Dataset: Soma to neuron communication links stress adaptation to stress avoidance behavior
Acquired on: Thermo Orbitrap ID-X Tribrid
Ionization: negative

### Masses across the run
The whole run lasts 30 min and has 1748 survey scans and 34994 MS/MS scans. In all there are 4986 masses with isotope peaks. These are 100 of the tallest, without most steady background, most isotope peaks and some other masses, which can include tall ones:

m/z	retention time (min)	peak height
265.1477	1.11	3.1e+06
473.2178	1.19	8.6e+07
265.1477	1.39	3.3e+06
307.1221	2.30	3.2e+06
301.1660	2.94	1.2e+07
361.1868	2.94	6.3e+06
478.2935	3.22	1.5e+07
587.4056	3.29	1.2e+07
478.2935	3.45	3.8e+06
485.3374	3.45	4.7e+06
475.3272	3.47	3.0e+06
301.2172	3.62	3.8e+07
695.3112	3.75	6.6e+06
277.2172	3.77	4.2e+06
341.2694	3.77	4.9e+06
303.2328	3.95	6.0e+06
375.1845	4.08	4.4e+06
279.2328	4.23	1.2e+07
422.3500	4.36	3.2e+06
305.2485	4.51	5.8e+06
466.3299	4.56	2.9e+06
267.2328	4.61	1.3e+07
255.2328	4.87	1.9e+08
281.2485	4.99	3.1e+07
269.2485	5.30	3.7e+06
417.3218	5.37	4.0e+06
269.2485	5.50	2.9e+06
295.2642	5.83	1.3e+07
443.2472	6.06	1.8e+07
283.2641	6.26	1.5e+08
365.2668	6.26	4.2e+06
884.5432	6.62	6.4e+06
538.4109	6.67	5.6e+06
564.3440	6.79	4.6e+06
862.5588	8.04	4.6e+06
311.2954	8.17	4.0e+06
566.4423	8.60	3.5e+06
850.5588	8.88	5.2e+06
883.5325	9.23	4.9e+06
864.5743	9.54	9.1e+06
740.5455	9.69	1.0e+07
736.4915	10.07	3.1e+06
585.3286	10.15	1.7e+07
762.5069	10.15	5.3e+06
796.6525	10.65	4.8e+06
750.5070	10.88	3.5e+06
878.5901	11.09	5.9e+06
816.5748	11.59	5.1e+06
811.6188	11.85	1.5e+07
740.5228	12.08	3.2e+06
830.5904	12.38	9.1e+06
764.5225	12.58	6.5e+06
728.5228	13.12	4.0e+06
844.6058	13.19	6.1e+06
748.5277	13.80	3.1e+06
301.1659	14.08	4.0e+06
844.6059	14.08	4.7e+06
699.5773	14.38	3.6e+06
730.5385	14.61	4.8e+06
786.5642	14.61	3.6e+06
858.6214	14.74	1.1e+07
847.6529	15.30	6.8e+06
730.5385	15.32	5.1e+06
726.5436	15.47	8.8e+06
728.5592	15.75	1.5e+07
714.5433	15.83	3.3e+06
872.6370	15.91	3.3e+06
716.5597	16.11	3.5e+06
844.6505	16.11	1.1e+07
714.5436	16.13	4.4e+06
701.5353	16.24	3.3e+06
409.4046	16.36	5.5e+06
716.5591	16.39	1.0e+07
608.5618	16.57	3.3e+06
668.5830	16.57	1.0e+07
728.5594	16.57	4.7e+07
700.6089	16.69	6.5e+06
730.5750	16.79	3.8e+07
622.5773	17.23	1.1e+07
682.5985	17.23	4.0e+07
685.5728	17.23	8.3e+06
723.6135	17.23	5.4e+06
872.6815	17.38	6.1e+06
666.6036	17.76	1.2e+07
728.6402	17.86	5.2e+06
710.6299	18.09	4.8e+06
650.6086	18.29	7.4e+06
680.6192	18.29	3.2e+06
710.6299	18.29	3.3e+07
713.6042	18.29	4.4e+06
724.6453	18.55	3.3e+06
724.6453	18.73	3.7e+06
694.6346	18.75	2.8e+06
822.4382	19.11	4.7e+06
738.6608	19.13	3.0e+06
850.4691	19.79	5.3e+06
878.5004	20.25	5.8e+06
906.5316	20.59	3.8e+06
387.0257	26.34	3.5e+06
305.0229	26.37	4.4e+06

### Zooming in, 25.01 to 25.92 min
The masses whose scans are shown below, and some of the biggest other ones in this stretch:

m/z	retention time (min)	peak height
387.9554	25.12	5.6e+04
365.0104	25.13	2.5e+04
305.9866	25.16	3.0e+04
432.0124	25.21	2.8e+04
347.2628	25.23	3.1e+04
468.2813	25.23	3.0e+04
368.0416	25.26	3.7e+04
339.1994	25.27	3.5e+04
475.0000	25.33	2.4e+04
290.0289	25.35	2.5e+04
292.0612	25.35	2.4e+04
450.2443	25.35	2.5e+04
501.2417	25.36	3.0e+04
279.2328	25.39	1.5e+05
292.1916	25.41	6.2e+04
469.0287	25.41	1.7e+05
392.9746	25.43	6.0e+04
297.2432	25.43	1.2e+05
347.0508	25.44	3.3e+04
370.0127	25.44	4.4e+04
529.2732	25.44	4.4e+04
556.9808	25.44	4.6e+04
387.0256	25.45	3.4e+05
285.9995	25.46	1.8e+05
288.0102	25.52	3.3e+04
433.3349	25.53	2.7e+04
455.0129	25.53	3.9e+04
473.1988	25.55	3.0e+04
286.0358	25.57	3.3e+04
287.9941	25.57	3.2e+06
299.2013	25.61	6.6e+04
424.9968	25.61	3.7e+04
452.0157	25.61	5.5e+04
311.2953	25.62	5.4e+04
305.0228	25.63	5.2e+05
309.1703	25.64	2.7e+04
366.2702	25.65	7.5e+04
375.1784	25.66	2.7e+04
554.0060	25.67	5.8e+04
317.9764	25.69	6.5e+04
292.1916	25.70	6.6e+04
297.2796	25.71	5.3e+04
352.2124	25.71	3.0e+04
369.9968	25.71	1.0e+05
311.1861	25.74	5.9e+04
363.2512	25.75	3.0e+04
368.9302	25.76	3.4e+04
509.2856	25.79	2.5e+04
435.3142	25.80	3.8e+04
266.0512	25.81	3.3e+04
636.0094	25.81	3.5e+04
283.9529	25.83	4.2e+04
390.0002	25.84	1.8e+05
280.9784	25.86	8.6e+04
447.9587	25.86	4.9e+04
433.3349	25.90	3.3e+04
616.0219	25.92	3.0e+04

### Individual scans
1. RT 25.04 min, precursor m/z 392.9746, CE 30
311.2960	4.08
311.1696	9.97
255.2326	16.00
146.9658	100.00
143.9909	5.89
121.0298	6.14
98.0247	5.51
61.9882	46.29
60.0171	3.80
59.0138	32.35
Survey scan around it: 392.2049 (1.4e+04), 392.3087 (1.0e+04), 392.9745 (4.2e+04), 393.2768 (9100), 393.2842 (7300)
Probably not a sample metabolite as such: salt cluster ion, C6H9N2O12Na4-. The spectrum may be mixed.

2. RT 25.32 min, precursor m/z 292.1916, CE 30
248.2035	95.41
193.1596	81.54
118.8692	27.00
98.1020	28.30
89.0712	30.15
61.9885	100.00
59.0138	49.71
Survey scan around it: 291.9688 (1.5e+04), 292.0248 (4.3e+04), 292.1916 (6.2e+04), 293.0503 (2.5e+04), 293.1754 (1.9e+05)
Best ion formula, uncertain: C17H26NO3-. This ion alone may not settle the call. The spectrum may be mixed.
Assigned peaks: 193.1596 = C13H21O- (loss of C4H5NO2) | 59.0138 = C2H3O2-

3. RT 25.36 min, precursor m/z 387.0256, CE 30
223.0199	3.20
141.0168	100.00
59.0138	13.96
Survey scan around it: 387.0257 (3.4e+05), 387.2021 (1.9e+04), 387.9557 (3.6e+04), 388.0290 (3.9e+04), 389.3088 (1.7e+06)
Probably not a sample metabolite as such: salt cluster ion, C10H15O10Na4-.

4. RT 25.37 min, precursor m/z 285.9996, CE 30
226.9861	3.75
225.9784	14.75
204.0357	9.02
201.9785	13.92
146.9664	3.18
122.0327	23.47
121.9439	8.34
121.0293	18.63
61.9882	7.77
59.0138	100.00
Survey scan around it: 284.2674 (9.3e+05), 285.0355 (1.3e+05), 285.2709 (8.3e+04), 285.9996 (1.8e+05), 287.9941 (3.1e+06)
Mass differences fit C2H4O2 to 225.9784.

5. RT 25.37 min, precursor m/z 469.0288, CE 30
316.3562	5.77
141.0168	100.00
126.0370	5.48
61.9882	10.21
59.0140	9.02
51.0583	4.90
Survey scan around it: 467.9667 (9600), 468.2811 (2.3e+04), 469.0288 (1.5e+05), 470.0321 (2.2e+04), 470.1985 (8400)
Probably not a sample metabolite as such: salt cluster ion, C12H18O12Na5-. A better scan would help confirm this.

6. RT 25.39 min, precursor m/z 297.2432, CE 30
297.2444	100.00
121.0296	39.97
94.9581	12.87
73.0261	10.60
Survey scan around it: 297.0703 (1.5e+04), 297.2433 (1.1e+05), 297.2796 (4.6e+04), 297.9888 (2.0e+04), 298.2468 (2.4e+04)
Best ion formula, uncertain: C18H33O3-. The spectrum may be mixed.

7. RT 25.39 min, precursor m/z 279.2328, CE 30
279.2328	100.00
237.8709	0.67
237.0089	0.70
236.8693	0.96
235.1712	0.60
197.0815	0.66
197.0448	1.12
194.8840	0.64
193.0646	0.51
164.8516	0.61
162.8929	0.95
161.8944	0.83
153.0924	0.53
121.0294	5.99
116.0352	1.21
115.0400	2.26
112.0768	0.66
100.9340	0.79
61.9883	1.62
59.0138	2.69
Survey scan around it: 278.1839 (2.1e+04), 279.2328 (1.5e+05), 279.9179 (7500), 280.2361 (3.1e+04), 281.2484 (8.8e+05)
Composition C18H31O2-; not identified further.

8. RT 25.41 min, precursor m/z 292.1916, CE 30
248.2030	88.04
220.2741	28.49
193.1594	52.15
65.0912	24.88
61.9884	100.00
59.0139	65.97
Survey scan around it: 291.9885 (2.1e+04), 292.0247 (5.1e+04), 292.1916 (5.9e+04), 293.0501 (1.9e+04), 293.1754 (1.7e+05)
Best ion formula, uncertain: C17H26NO3-. This ion alone may not settle the call. The spectrum may be mixed.
Assigned peaks: 193.1594 = C13H21O- (loss of C4H5NO2) | 59.0139 = C2H3O2-

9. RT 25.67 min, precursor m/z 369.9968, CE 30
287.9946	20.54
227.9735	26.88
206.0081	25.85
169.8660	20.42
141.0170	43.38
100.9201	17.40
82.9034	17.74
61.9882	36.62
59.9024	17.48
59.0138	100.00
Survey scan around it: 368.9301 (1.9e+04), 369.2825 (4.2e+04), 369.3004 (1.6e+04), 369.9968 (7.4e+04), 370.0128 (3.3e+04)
Probably not a sample metabolite as such: magnesium adduct ion, MgC16H9NO6Cl-. The spectrum may be mixed.

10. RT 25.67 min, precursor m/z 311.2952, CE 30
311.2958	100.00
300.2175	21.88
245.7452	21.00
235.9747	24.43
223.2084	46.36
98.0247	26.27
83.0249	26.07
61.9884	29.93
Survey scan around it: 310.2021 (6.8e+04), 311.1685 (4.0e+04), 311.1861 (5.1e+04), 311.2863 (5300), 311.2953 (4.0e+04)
Composition C20H39O2-; not identified further. A better scan would help confirm this. The spectrum may be mixed.

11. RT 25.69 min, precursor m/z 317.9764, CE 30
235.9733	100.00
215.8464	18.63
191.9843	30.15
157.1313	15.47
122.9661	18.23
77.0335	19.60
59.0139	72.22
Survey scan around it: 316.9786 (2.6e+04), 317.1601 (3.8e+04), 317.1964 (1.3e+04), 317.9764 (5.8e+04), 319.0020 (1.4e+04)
Probably not a sample metabolite as such: salt cluster ion, C6H11NO8PNaK-. A better scan would help confirm this.

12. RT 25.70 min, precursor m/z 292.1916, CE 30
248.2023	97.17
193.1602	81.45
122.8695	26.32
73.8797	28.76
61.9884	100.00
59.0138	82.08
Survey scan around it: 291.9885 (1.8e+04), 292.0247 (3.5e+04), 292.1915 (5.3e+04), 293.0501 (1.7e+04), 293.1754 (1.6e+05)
Best ion formula, uncertain: C17H26NO3-. This ion alone may not settle the call. The spectrum may be mixed.
Assigned peaks: 248.2023 = C16H26NO- (loss of CO2) | 193.1602 = C13H21O- (loss of C4H5NO2) | 59.0138 = C2H3O2-

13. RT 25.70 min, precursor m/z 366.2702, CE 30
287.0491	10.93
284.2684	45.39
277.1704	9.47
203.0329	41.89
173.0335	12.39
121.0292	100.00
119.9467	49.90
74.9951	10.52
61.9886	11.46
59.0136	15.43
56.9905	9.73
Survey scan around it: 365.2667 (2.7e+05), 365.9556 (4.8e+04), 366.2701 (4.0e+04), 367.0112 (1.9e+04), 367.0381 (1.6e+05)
No annotation. The spectrum may be mixed.

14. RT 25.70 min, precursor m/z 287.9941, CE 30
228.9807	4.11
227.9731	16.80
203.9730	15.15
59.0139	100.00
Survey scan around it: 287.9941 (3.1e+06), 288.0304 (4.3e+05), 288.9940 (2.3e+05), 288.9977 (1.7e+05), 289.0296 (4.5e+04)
Ranked ion formulas (unconfirmed): C8H8N3O5P2- 0.70. Top candidate: [M-H]- of C8H9N3O5P2. Assuming C8H8N3O5P2-: assigned product ions: 227.9731 C6H4N3O3P2-, 203.9730 C4H4N3O3P2-, 59.0139 C2H3O2-. Mass differences fit C2H4O2 to 227.9731.

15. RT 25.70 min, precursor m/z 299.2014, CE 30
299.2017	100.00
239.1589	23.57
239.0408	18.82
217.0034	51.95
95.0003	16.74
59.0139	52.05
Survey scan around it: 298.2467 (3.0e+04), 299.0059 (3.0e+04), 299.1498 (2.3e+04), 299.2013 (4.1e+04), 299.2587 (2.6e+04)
Best ion formula, uncertain: C20H27O2-. A better scan would help confirm this. The spectrum may be mixed.

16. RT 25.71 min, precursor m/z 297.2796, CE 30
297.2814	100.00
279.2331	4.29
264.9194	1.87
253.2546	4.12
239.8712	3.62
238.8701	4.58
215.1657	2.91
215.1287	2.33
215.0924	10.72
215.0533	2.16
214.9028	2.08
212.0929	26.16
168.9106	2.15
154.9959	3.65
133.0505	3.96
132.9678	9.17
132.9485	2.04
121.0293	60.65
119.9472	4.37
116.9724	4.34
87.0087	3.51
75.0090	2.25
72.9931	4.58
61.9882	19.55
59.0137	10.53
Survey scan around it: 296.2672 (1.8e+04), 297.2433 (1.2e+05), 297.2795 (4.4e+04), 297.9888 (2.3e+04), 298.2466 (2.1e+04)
Composition C19H37O2-; not identified further. The spectrum may be mixed.

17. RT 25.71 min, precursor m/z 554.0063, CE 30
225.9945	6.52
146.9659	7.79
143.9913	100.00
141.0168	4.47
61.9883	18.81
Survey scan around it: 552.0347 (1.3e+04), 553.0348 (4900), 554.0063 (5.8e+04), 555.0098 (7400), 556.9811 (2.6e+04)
Probably not a sample metabolite as such: salt cluster ion, C12H18NO15Na6-.

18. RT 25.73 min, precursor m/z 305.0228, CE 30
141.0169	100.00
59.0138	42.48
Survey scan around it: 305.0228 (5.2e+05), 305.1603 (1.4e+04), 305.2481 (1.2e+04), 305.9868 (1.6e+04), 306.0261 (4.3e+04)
Probably not a sample metabolite as such: salt cluster ion, C8H12O8Na3-.

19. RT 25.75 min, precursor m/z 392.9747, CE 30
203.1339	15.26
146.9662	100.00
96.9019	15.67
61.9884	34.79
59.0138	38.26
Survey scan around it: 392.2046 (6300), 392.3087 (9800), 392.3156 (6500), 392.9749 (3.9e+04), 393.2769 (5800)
Probably not a sample metabolite as such: salt cluster ion, C6H9N2O12Na4-.

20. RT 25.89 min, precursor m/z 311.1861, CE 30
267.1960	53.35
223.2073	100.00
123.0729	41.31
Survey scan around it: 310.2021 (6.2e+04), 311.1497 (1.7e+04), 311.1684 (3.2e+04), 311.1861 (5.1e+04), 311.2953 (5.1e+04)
Composition C17H27O5-; not identified further.
Assigned peaks: 267.1960 = C16H27O3- (loss of CO2) | 223.2073 = C15H27O- (loss of C2O4)

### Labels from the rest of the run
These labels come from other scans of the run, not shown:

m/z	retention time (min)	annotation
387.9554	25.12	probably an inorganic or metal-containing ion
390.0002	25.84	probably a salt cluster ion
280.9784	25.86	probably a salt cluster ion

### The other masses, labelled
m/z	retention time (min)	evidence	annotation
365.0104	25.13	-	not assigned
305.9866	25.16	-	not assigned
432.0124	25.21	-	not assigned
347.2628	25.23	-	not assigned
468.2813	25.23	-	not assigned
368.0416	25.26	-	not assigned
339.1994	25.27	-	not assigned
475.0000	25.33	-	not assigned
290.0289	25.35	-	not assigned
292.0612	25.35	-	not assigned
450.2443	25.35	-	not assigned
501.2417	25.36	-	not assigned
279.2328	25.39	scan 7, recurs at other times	probably C18H31O2- (perhaps background, or a peak's tail)
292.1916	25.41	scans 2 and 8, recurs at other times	tentatively C17H26NO3- (the spectrum may be mixed) (perhaps background, or a peak's tail)
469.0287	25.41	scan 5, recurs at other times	probably a salt cluster ion (perhaps background, or a peak's tail)
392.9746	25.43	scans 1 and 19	probably a salt cluster ion
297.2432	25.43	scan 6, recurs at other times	tentatively C18H33O3- (the spectrum may be mixed) (perhaps background, or a peak's tail)
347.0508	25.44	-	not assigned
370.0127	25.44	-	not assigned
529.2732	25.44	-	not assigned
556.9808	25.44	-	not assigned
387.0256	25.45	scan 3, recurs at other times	probably a salt cluster ion (perhaps background, or a peak's tail)
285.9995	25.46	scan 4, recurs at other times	not assigned (perhaps background, or a peak's tail)
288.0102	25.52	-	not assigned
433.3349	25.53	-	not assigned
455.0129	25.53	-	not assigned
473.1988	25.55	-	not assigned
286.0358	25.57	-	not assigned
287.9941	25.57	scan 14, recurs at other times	not assigned (perhaps background, or a peak's tail)
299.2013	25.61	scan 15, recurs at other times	tentatively C20H27O2- (the spectrum may be mixed) (perhaps background, or a peak's tail)
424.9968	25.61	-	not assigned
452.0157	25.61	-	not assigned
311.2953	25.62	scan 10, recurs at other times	probably C20H39O2- (the spectrum may be mixed) (perhaps background, or a peak's tail)
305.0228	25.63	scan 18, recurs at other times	probably a salt cluster ion (perhaps background, or a peak's tail)
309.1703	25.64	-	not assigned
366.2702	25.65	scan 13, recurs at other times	not assigned (perhaps background, or a peak's tail)
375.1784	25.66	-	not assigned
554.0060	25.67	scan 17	probably a salt cluster ion
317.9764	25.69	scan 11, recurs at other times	probably a salt cluster ion (perhaps background, or a peak's tail)
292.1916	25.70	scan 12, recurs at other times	tentatively C17H26NO3- (the spectrum may be mixed) (perhaps background, or a peak's tail)
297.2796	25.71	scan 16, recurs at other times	probably C19H37O2- (the spectrum may be mixed) (perhaps background, or a peak's tail)
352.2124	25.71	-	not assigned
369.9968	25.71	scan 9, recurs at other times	probably a magnesium adduct ion (perhaps background, or a peak's tail)
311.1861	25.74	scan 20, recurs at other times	C17H27O5- (perhaps background, or a peak's tail)
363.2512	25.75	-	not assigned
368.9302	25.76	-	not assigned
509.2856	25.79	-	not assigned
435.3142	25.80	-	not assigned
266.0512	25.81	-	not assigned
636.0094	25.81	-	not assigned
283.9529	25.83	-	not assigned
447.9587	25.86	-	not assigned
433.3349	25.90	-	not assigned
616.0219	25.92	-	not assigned